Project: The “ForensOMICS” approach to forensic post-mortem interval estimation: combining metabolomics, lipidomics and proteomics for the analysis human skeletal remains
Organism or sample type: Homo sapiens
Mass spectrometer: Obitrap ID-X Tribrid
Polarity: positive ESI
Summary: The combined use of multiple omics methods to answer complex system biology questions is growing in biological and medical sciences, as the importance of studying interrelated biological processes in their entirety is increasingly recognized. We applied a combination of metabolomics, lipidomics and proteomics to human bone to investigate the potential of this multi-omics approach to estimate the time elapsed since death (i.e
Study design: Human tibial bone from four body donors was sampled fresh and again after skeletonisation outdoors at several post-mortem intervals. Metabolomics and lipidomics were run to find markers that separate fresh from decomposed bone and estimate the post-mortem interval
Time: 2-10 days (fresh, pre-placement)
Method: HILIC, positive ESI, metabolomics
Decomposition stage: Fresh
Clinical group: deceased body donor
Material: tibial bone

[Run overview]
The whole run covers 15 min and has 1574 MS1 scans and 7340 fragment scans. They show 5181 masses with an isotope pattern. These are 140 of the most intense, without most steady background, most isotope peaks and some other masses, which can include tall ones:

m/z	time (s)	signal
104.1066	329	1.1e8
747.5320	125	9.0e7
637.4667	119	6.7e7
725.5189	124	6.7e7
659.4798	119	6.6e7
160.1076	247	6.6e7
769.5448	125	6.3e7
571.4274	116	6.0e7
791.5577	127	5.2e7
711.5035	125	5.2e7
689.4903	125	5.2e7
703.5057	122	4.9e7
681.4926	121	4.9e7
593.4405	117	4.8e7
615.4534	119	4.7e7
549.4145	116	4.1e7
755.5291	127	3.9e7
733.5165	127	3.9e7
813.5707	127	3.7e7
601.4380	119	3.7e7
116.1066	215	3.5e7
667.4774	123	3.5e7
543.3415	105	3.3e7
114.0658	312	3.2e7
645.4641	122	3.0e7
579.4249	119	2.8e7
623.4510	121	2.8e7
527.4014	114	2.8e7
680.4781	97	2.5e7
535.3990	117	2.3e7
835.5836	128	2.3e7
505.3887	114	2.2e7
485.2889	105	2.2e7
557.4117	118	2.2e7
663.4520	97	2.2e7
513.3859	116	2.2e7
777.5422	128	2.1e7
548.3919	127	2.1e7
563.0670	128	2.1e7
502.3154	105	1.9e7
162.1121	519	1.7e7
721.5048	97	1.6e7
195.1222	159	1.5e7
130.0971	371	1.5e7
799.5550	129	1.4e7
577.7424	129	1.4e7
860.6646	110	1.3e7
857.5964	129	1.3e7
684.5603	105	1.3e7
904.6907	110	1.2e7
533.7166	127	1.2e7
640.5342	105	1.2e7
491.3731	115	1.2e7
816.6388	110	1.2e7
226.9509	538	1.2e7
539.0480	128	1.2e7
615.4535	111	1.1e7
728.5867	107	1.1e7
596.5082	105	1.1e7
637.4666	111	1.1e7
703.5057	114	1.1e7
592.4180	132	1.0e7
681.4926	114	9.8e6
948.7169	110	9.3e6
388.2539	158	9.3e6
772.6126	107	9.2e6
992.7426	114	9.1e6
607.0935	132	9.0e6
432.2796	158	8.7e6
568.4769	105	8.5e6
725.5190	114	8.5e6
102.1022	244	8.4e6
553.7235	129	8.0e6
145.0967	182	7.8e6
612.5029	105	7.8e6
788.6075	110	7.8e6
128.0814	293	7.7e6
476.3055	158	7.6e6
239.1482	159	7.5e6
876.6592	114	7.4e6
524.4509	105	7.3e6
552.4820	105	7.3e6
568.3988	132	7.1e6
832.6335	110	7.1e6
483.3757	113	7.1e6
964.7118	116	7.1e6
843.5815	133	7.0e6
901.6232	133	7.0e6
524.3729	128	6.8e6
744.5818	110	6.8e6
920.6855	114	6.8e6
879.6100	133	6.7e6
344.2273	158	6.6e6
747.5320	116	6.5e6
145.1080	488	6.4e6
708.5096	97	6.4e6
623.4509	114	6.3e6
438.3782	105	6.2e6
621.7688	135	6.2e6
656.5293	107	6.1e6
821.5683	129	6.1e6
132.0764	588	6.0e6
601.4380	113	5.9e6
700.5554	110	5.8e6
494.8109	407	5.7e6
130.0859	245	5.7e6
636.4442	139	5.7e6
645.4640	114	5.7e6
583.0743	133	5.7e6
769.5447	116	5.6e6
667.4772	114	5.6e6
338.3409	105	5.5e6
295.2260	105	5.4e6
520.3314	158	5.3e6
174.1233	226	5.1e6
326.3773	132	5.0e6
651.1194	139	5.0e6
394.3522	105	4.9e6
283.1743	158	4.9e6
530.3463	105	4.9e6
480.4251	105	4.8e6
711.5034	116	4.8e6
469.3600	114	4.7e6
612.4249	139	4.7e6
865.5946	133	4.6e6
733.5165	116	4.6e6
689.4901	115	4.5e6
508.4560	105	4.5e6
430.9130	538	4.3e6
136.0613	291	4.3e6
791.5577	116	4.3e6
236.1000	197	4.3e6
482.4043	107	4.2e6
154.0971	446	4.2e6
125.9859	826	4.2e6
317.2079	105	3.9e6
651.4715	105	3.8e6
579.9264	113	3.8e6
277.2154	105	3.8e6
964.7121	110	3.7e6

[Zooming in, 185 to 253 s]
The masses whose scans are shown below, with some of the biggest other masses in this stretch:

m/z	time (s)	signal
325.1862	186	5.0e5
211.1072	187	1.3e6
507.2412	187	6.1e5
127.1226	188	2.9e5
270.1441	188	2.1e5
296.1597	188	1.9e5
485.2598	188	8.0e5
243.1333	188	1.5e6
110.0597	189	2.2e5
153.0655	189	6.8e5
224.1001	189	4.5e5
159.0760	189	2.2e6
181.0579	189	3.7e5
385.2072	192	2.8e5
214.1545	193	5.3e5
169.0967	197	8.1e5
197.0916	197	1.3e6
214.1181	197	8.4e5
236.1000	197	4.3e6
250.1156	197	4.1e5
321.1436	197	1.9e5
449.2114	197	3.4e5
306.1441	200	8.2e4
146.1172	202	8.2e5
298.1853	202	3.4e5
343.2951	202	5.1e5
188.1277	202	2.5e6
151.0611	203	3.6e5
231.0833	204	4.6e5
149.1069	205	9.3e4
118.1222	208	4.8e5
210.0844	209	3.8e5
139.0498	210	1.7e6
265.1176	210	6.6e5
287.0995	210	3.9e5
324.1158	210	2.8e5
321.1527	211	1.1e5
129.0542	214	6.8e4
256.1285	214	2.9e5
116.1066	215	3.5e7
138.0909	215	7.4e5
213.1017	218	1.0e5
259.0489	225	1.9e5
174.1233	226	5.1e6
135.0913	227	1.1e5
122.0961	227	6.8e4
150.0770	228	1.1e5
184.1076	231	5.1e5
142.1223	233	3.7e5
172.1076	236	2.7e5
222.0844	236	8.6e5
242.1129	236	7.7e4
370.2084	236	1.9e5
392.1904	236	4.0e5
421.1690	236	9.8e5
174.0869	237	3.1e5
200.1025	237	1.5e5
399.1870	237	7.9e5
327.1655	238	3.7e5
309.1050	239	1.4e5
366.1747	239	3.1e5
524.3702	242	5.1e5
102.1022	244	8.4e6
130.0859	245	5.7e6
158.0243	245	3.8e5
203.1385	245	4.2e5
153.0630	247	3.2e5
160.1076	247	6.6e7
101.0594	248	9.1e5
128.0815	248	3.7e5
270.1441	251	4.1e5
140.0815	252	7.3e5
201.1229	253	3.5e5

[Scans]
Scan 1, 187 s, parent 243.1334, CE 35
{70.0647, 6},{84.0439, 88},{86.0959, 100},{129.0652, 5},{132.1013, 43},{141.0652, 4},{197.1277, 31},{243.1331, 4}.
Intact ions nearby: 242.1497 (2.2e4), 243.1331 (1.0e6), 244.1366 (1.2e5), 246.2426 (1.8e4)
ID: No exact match. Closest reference: Pyroglutamylvaline, CC(C)C(NC(=O)C1CCC(=O)N1)C(=O)O ([M+H]+ 229.1183), shifted by +14.0157 (+CH2). Formula C11H18N2O4, [M+H]+. Probably one more CH2 (methylated form or homolog); the site is not known. Treat the relationship as a lead only.
Assigned peaks: 243.1331 = precursor | 197.1277 = C10H17N2O2+ (loss of CH2O2) | 132.1013 = C6H14NO2+ | 129.0652 = C5H9N2O2+ | 86.0959 = C5H12N+ | 84.0439 = C4H6NO+ | 70.0647 = C4H8N+

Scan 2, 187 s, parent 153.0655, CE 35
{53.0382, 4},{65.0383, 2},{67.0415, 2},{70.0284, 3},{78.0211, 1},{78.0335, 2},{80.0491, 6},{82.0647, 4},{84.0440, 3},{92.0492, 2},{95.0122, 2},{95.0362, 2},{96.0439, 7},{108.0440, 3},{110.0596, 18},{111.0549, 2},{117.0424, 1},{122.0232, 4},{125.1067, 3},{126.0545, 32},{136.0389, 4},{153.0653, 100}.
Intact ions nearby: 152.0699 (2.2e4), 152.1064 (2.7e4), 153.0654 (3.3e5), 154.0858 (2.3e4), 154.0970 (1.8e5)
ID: The ion is C7H9N2O2+. Likely class: Pyridines and derivatives.
Assigned peaks: 153.0653 = precursor | 136.0389 = C7H6NO2+ (loss of NH3) | 126.0545 = C6H8NO2+ (loss of HCN) | 122.0232 = C6H4NO2+ (loss of CH5N) | 111.0549 = C5H7N2O+ (loss of C2H2O) | 110.0596 = C6H8NO+ (loss of HNCO) | 108.0440 = C6H6NO+ (loss of CH3NO) | 96.0439 = C5H6NO+ (loss of C2H3NO) | 95.0122 = C5H3O2+ (loss of C2H6N2) | 92.0492 = C6H6N+ (loss of CH3NO2) | 84.0440 = C4H6NO+ (loss of C3H3NO) | 82.0647 = C5H8N+ (loss of C2HNO2) | 80.0491 = C5H6N+ (loss of C2H3NO2) | 78.0335 = C5H4N+ (loss of C2H5NO2) | 70.0284 = C3H4NO+ (loss of C4H5NO) | 65.0383 = C5H5+ (loss of C2H4N2O2) | 53.0382 = C4H5+

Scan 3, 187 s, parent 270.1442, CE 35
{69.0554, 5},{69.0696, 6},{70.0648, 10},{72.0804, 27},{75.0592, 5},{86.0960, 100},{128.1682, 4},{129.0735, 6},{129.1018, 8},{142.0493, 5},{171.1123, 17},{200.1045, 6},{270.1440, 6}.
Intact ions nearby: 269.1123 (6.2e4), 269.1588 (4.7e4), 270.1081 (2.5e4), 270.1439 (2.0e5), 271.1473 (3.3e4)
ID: Ion formula probably C12H20N3O4+.
Assigned peaks: 270.1440 = precursor | 171.1123 = C8H15N2O2+ (loss of C4H5NO2) | 142.0493 = C6H8NO3+ | 129.1018 = C6H13N2O+ | 86.0960 = C5H12N+ | 72.0804 = C4H10N+ | 70.0648 = C4H8N+ | 69.0696 = C5H9+

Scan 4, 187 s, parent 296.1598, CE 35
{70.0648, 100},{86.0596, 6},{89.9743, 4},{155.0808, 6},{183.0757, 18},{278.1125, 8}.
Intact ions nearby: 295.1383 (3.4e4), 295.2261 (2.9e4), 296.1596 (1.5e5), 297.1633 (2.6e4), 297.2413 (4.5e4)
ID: Ion C14H22N3O4+, likely [M+H]+ of C14H21N3O4; structure open.
Assigned peaks: 183.0757 = C8H11N2O3+ | 155.0808 = C7H11N2O2+ | 86.0596 = C4H8NO+ | 70.0648 = C4H8N+

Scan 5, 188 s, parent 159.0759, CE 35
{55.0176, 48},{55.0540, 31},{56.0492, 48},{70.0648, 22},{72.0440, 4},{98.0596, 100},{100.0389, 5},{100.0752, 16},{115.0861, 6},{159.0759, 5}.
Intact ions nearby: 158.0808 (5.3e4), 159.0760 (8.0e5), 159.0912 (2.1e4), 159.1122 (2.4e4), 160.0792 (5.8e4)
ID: The ion is C6H11N2O3+.
Assigned peaks: 159.0759 = precursor | 115.0861 = C5H11N2O+ (loss of CO2) | 100.0752 = C5H10NO+ (loss of CHNO2) | 100.0389 = C4H6NO2+ (loss of C2H5NO) | 98.0596 = C5H8NO+ (loss of CH3NO2) | 70.0648 = C4H8N+ (loss of C2H3NO3) | 56.0492 = C3H6N+ | 55.0540 = C4H7+ | 55.0176 = C3H3O+
Chance of each structure for C6H10N2O3 [M+H]+: (5-oxopyrrolidin-2-yl)methylcarbamic acid, O=C(O)NCC1CCC(=O)N1: 0.08 | 3-(2-oxo-1,3-oxazolidin-5-yl)propanamide, NC(=O)CCC1CNC(=O)O1: 0.05 | (6-oxopiperidin-3-yl)carbamic acid, O=C(O)NC1CCC(=O)NC1: 0.03 | not listed: 0.84

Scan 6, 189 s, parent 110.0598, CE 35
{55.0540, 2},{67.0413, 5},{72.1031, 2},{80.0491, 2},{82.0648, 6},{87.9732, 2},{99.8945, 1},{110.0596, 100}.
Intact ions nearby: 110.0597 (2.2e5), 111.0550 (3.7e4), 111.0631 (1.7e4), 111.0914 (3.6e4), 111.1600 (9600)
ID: Appears at about the same time as scan 2, which has this ion among its fragments, so it may be a piece broken off in the ion source. Going by this scan only: The ion is C6H8NO+. Possibly formed in the source.
Assigned peaks: 110.0596 = precursor | 82.0648 = C5H8N+ (loss of CO) | 80.0491 = C5H6N+ (loss of CH2O) | 55.0540 = C4H7+ (loss of C2HNO)

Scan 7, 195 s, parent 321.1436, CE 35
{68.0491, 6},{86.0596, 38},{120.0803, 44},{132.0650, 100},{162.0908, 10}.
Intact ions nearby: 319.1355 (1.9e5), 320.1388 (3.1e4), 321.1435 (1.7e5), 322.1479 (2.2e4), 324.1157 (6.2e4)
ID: Ion C16H21N2O5+, likely [M+H]+ of C16H20N2O5; structure open. Likely class: Carboxylic acids and derivatives.
Assigned peaks: 162.0908 = C10H12NO+ | 132.0650 = C5H10NO3+ | 120.0803 = C8H10N+ | 86.0596 = C4H8NO+ | 68.0491 = C4H6N+
Chance of each structure for C16H20N2O5 [M+H]+: CC(=O)NC(Cc1ccccc1)C(=O)N1CC(O)CC1C(=O)O (in silico): 0.23 | not listed: 0.77

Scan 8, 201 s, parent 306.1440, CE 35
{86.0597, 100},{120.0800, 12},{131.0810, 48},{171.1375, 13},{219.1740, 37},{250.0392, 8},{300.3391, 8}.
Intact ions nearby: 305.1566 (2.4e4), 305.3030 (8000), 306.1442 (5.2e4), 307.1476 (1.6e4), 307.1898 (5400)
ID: Ion C15H20N3O4+, likely [M+H]+ of C15H19N3O4; structure open.
Assigned peaks: 131.0810 = C5H11N2O2+ | 120.0800 = C8H10N+ | 86.0597 = C4H8NO+
Chance of each structure for C15H19N3O4 [M+H]+: NC(=O)C1CC(O)CN1C(=O)C(Cc1ccccc1)NC=O (in silico): 0.12 | not listed: 0.88

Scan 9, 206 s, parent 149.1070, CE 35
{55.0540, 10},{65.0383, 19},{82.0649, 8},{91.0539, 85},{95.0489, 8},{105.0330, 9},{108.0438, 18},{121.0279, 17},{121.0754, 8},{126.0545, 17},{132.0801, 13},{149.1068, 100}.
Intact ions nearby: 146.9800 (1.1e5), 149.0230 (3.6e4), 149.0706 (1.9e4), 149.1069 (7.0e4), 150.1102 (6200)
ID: The ion is C9H13N2+.
Assigned peaks: 149.1068 = precursor | 132.0801 = C9H10N+ (loss of NH3) | 121.0754 = C7H9N2+ (loss of C2H4) | 91.0539 = C7H7+ (loss of C2H6N2) | 82.0649 = C5H8N+ (loss of C4H5N) | 65.0383 = C5H5+ (loss of C4H8N2) | 55.0540 = C4H7+ (loss of C5H6N2)
Chance of each structure for C9H12N2 [M+H]+: benzyl(ethyl)diazene, CCN=NCc1ccccc1: 0.05 | 7-Methyl-1,2,3,4-tetrahydro-1,8-naphthyridine, Cc1ccc2c(n1)NCCC2: 0.05 | not listed: 0.90

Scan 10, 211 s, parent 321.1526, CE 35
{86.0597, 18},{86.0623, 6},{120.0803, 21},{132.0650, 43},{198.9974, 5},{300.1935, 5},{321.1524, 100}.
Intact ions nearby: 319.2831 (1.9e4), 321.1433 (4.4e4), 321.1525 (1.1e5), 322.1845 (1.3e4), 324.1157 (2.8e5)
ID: The ion is C13H22N4NaO4+. Another ion of the same compound would help confirm this.
Assigned peaks: 321.1524 = precursor | 132.0650 = C5H10NO3+ | 120.0803 = C8H10N+ | 86.0597 = C4H8NO+

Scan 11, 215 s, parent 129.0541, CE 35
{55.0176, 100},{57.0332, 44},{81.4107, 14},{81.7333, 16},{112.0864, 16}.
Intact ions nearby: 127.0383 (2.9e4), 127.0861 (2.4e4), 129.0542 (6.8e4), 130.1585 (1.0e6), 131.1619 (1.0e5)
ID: Ion C6H9O3+, likely [M+H]+ of C6H8O3; structure open.
Assigned peaks: 57.0332 = C3H5O+ (loss of C3H4O2) | 55.0176 = C3H3O+ (loss of C3H6O2)
Chance of each structure for C6H8O3 [M+H]+: oxiran-2-ylmethyl prop-2-enoate, C=CC(=O)OCC1CO1: 0.23 | not listed: 0.77

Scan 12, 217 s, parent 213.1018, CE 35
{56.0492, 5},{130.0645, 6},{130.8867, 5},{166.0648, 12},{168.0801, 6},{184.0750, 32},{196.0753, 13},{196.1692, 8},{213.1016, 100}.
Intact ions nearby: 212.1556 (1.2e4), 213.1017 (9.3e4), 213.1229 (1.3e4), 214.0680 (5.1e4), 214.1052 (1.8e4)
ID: Level 4: C13H12N2O | [M+H]+.
Assigned peaks: 213.1016 = precursor | 196.0753 = C13H10NO+ (loss of NH3) | 184.0750 = C12H10NO+ (loss of CH3N) | 168.0801 = C12H10N+ (loss of CH3NO) | 166.0648 = C12H8N+ (loss of CH5NO) | 130.0645 = C9H8N+ (loss of C4H5NO) | 56.0492 = C3H6N+

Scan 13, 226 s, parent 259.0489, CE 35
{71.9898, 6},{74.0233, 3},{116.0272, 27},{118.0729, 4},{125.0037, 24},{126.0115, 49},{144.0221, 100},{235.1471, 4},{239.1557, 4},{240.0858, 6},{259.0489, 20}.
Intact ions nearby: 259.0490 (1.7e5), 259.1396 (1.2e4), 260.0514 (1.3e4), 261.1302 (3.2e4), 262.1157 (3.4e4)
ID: Ion C8H11N4O4S+, likely [M+H]+ of C8H10N4O4S; structure open.
Assigned peaks: 259.0489 = precursor | 144.0221 = C4H6N3OS+ | 126.0115 = C4H4N3S+ | 125.0037 = C4H3N3S+• | 116.0272 = C3H6N3S+ | 71.9898 = C2H2NS+
Chance of each structure for C8H10N4O4S [M+H]+: CON=C(C(=O)NCC(=O)O)c1csc(N)n1 (in silico): 0.20 | Nc1nc(C(C=O)=NOCC(N)C(=O)O)cs1: 0.04 | not listed: 0.76

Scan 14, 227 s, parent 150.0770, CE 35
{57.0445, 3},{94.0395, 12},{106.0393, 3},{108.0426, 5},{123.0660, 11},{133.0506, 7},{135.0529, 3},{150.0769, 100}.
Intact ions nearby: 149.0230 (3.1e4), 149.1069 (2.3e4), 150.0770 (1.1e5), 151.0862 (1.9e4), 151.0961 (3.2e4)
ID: Ion C6H8N5+, likely [M+H]+ of C6H7N5; structure open.
Assigned peaks: 150.0769 = precursor | 135.0529 = C5H5N5+• | 133.0506 = C6H5N4+ (loss of NH3) | 123.0660 = C5H7N4+ (loss of HCN) | 108.0426 = C4H4N4+• | 106.0393 = C5H4N3+ (loss of CH4N2) | 94.0395 = C4H4N3+ (loss of C2H4N2) | 57.0445 = C2H5N2+ (loss of C4H3N3)
Chance of each structure for C6H7N5 [M+H]+: CNc1ncnc2nc[nH]c12: 0.21 | not listed: 0.79

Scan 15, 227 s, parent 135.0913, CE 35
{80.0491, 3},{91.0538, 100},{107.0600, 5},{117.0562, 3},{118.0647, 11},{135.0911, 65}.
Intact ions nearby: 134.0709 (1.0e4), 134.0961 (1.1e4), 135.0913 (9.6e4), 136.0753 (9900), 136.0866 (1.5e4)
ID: Ion C8H11N2+, likely [M+H]+ of C8H10N2; structure open.
Assigned peaks: 135.0911 = precursor | 118.0647 = C8H8N+ (loss of NH3) | 107.0600 = C6H7N2+ (loss of C2H4) | 91.0538 = C7H7+ (loss of CH4N2)
Chance of each structure for C8H10N2 [M+H]+: Benzeneethanimidamide, N=C(N)Cc1ccccc1: 0.46 | not listed: 0.54

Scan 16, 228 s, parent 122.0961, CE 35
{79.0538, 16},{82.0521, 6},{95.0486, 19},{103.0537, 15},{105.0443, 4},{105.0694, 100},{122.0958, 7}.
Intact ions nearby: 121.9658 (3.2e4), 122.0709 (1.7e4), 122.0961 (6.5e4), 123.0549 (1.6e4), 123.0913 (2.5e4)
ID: [M+H]+, C8H11N, NCCc1ccccc1, Phenethylamine [level 2].
Assigned peaks: 122.0958 = precursor | 105.0694 = C8H9+ (loss of NH3) | 79.0538 = C6H7+ (loss of C2H5N)

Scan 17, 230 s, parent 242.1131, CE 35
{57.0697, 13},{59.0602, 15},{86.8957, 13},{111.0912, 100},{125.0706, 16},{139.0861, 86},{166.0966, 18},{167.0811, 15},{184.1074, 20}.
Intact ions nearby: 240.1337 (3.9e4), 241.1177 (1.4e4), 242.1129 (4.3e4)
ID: Ion C10H16N3O4+, likely [M+H]+ of C10H15N3O4; structure open. Likely class: Carboxylic acids and derivatives.
Assigned peaks: 184.1074 = C8H14N3O2+ (loss of C2H2O2) | 167.0811 = C8H11N2O2+ (loss of C2H5NO2) | 166.0966 = C8H12N3O+ (loss of C2H4O3) | 139.0861 = C7H11N2O+ | 125.0706 = C6H9N2O+ | 111.0912 = C6H11N2+ | 59.0602 = C2H7N2+ | 57.0697 = C4H9+

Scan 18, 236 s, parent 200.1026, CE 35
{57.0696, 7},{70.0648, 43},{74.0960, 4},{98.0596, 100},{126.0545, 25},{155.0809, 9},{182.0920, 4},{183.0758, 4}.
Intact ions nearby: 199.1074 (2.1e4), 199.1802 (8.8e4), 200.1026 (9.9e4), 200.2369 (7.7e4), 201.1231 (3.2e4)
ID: Tentatively N-(2-amino-2-oxoethyl)-1-formylpyrrolidine-2-carboxamide, NC(=O)CNC(=O)C1CCCN1C=O or a related isomer (C8H13N3O3, [M+H]+). Likely class: Carboxylic acids and derivatives.
Assigned peaks: 182.0920 = C8H12N3O2+ (loss of H2O) | 155.0809 = C7H11N2O2+ (loss of CH3NO) | 126.0545 = C6H8NO2+ (loss of C2H6N2O) | 98.0596 = C5H8NO+ | 70.0648 = C4H8N+ | 57.0696 = C4H9+

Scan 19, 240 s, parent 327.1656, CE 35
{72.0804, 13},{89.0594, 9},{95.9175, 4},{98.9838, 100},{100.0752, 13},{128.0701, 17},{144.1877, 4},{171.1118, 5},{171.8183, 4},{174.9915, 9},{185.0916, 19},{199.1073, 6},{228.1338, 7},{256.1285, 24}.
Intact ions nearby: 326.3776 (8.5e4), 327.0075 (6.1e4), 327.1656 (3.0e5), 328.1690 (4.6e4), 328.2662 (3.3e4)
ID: Formula: undetermined. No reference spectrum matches.

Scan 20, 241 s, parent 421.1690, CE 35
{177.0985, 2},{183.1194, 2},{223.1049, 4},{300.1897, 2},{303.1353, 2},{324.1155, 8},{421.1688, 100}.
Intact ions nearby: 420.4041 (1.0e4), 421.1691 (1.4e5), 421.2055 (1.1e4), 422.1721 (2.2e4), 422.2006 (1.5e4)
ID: Ion C17H26N4NaO7+, likely [M+Na]+ of C17H26N4O7; structure open. Likely class: Polypeptides. Another ion of the same compound would help confirm this.
Assigned peaks: 421.1688 = precursor | 324.1155 = C12H19N3NaO6+ (loss of C5H7NO) | 300.1897 = C14H26N3O4+ | 223.1049 = C9H16N2NaO3+ | 177.0985 = C8H14N2NaO+

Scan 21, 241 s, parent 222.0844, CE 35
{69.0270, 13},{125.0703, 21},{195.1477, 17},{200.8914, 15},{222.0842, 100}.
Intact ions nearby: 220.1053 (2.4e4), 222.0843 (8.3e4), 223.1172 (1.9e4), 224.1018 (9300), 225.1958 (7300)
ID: Elutes with scan 18, and together they fit one molecule, C8H13N3O3, as [M+H]+ there and [M+Na]+ here. The ion is then C8H13N3NaO3+.

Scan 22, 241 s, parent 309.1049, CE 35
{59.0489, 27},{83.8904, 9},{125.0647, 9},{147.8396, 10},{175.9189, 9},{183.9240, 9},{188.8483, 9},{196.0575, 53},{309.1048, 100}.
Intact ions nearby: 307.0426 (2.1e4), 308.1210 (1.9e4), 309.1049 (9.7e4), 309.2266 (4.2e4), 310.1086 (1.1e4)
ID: Ion C12H18N2NaO6+, likely [M+Na]+ of C12H18N2O6; structure open. Likely class: Carboxylic acids and derivatives. Another ion of the same compound would help confirm this.
Assigned peaks: 309.1048 = precursor | 196.0575 = C7H11NNaO4+ | 59.0489 = C3H7O+

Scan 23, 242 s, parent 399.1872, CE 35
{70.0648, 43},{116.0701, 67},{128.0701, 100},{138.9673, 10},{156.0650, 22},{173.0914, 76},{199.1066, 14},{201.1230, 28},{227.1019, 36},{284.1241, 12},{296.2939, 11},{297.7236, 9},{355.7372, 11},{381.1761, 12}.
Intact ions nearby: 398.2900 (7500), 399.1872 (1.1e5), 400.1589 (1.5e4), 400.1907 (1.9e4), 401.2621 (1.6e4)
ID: Elutes with scan 20, and the two masses fit one molecule, C17H26N4O7, as [M+Na]+ there and [M+H]+ here. So this ion is probably C17H27N4O7+.
Assigned peaks: 381.1761 = C17H25N4O6+ (loss of H2O) | 284.1241 = C14H20O6+• | 227.1019 = C10H15N2O4+ | 201.1230 = C9H17N2O3+ | 199.1066 = C9H15N2O3+ | 173.0914 = C7H13N2O3+ | 156.0650 = C7H10NO3+ | 128.0701 = C6H10NO2+ | 116.0701 = C5H10NO2+ | 70.0648 = C4H8N+

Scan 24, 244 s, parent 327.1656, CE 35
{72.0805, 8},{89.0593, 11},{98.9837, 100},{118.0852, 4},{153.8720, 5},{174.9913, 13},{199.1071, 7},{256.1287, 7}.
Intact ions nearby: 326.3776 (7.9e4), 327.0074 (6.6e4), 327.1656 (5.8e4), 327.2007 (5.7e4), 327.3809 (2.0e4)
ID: Formula: undetermined. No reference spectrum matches. The spectrum may be mixed.

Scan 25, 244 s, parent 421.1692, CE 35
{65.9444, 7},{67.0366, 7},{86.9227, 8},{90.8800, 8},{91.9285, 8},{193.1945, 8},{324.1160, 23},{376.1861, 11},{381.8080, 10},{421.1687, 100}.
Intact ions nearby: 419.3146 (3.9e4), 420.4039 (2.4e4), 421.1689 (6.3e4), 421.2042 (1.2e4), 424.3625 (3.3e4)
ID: Ion formula probably C17H26N4NaO7+. Another ion of the same compound would help confirm this.

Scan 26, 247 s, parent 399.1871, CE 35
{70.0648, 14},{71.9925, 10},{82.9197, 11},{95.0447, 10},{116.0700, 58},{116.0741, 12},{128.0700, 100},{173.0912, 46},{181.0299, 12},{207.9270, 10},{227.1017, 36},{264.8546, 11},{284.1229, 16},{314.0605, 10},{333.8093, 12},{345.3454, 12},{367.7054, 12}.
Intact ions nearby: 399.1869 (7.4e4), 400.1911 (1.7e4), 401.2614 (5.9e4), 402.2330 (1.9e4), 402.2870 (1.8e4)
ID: Comes out with scan 20, and the two masses fit one molecule, C17H26N4O7, as [M+Na]+ there and [M+H]+ here. So this ion is probably C17H27N4O7+.
Assigned peaks: 284.1229 = C12H18N3O5+ | 227.1017 = C10H15N2O4+ | 173.0912 = C7H13N2O3+ | 128.0700 = C6H10NO2+ | 116.0700 = C5H10NO2+ | 70.0648 = C4H8N+

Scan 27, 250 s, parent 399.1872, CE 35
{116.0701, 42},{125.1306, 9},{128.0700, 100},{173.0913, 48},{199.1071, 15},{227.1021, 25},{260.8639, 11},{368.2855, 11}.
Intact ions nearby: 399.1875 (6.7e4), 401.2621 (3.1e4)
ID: Elutes with scan 20, and together they fit one molecule, C17H26N4O7, as [M+Na]+ there and [M+H]+ here. The ion is then C17H27N4O7+.
Assigned peaks: 227.1021 = C10H15N2O4+ | 199.1071 = C9H15N2O3+ | 173.0913 = C7H13N2O3+ | 128.0700 = C6H10NO2+ | 116.0701 = C5H10NO2+

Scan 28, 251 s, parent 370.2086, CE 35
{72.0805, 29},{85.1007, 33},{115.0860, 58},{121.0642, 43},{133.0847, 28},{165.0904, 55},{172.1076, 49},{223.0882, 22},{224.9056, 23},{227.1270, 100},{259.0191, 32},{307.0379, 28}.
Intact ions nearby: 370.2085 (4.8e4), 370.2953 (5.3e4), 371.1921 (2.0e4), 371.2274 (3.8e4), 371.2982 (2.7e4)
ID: Formula: undetermined. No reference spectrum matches. The spectrum may be mixed.

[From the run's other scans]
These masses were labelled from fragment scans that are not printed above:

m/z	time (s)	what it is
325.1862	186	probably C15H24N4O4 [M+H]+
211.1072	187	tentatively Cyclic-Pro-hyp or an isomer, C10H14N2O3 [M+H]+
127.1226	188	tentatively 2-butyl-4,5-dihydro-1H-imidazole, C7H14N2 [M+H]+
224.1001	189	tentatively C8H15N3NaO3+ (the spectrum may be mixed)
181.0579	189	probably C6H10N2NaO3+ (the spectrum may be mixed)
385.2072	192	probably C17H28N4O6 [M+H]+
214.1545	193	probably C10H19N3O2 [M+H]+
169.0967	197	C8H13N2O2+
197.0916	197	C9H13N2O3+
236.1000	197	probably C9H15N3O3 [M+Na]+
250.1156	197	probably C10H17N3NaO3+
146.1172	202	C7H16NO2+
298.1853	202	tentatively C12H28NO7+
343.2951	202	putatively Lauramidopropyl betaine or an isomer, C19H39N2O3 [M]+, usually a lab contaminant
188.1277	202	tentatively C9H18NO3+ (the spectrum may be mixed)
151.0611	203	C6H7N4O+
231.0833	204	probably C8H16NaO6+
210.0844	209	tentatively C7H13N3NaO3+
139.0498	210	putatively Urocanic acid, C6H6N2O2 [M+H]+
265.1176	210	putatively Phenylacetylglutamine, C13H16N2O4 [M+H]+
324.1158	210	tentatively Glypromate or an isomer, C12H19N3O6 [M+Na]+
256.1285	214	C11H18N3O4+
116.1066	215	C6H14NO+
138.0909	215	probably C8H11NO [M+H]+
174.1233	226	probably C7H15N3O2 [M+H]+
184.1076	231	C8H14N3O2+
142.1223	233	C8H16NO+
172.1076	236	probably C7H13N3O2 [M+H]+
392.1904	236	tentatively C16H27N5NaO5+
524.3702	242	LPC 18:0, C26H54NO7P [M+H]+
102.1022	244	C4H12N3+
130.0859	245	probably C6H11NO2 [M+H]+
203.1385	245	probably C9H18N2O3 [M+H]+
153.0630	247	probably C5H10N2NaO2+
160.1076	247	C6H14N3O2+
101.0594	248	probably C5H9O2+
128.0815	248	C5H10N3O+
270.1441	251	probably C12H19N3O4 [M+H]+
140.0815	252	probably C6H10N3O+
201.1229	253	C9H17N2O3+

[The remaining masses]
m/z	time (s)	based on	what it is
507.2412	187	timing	probably [2M+Na]+ of the molecule that gives 243.1333 (C11H18N2O4)
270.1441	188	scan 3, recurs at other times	tentatively C12H20N3O4+ (perhaps background, or a peak's tail)
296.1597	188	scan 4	probably C14H21N3O4 [M+H]+
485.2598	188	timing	probably [2M+H]+ of the molecule that gives 243.1333 (C11H18N2O4)
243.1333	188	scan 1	probably C11H18N2O4 [M+H]+
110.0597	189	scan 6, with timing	C6H8NO+, probably an in-source fragment of the molecule that gives 153.0655 (C7H9N2O2+)
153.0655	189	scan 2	C7H9N2O2+
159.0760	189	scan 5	C6H11N2O3+
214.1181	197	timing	probably [M+H]+ of the molecule that gives 236.1000 (C9H15N3O3)
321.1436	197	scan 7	probably C16H20N2O5 [M+H]+
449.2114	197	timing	probably [2M+Na]+ of the molecule that gives 236.1000 (C9H15N3O3)
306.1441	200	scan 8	probably C15H19N3O4 [M+H]+
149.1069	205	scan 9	C9H13N2+
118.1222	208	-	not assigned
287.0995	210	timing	probably [M+Na]+ of the molecule that gives 265.1176 (putatively Phenylacetylglutamine)
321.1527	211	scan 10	probably C13H22N4NaO4+
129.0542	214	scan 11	probably C6H8O3 [M+H]+
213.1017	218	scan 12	probably C13H12N2O [M+H]+
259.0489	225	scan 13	probably C8H10N4O4S [M+H]+
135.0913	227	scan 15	probably C8H10N2 [M+H]+
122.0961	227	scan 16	putatively Phenethylamine, C8H11N [M+H]+
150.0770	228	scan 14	probably C6H7N5 [M+H]+
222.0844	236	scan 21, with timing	probably [M+Na]+ of the molecule that gives 200.1025 (C8H13N3O3)
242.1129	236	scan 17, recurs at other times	probably C10H15N3O4 [M+H]+ (perhaps background, or a peak's tail)
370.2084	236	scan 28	not assigned
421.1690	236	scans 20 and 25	probably C17H26N4O7 [M+Na]+
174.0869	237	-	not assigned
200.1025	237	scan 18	tentatively N-(2-amino-2-oxoethyl)-1-formylpyrrolidine-2-carboxamide or an isomer, C8H13N3O3 [M+H]+
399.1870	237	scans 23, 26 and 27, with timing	probably [M+H]+ of the molecule that gives 421.1690 (C17H26N4O7)
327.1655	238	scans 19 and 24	not assigned
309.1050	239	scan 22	probably C12H18N2O6 [M+Na]+
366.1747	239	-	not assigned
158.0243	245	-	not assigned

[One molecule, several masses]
- At 188 s, 3 masses probably come from one molecule, C11H18N2O4: 243.1333 [M+H]+, 485.2598 [2M+H]+ and 507.2412 [2M+Na]+.
- At 197 s, 3 masses probably come from one molecule, C9H15N3O3: 236.1000 [M+Na]+, 214.1181 [M+H]+ and 449.2114 [2M+Na]+.
- At 210 s, 2 masses probably come from one molecule, putatively Phenylacetylglutamine (C13H16N2O4): 265.1176 [M+H]+ and 287.0995 [M+Na]+.
- At 236 s, 2 masses probably come from one molecule, C17H26N4O7: 421.1690 [M+Na]+ and 399.1870 [M+H]+.
- At 237 s, 2 masses probably come from one molecule, tentatively N-(2-amino-2-oxoethyl)-1-formylpyrrolidine-2-carboxamide or an isomer (C8H13N3O3): 200.1025 [M+H]+ and 222.0844 [M+Na]+.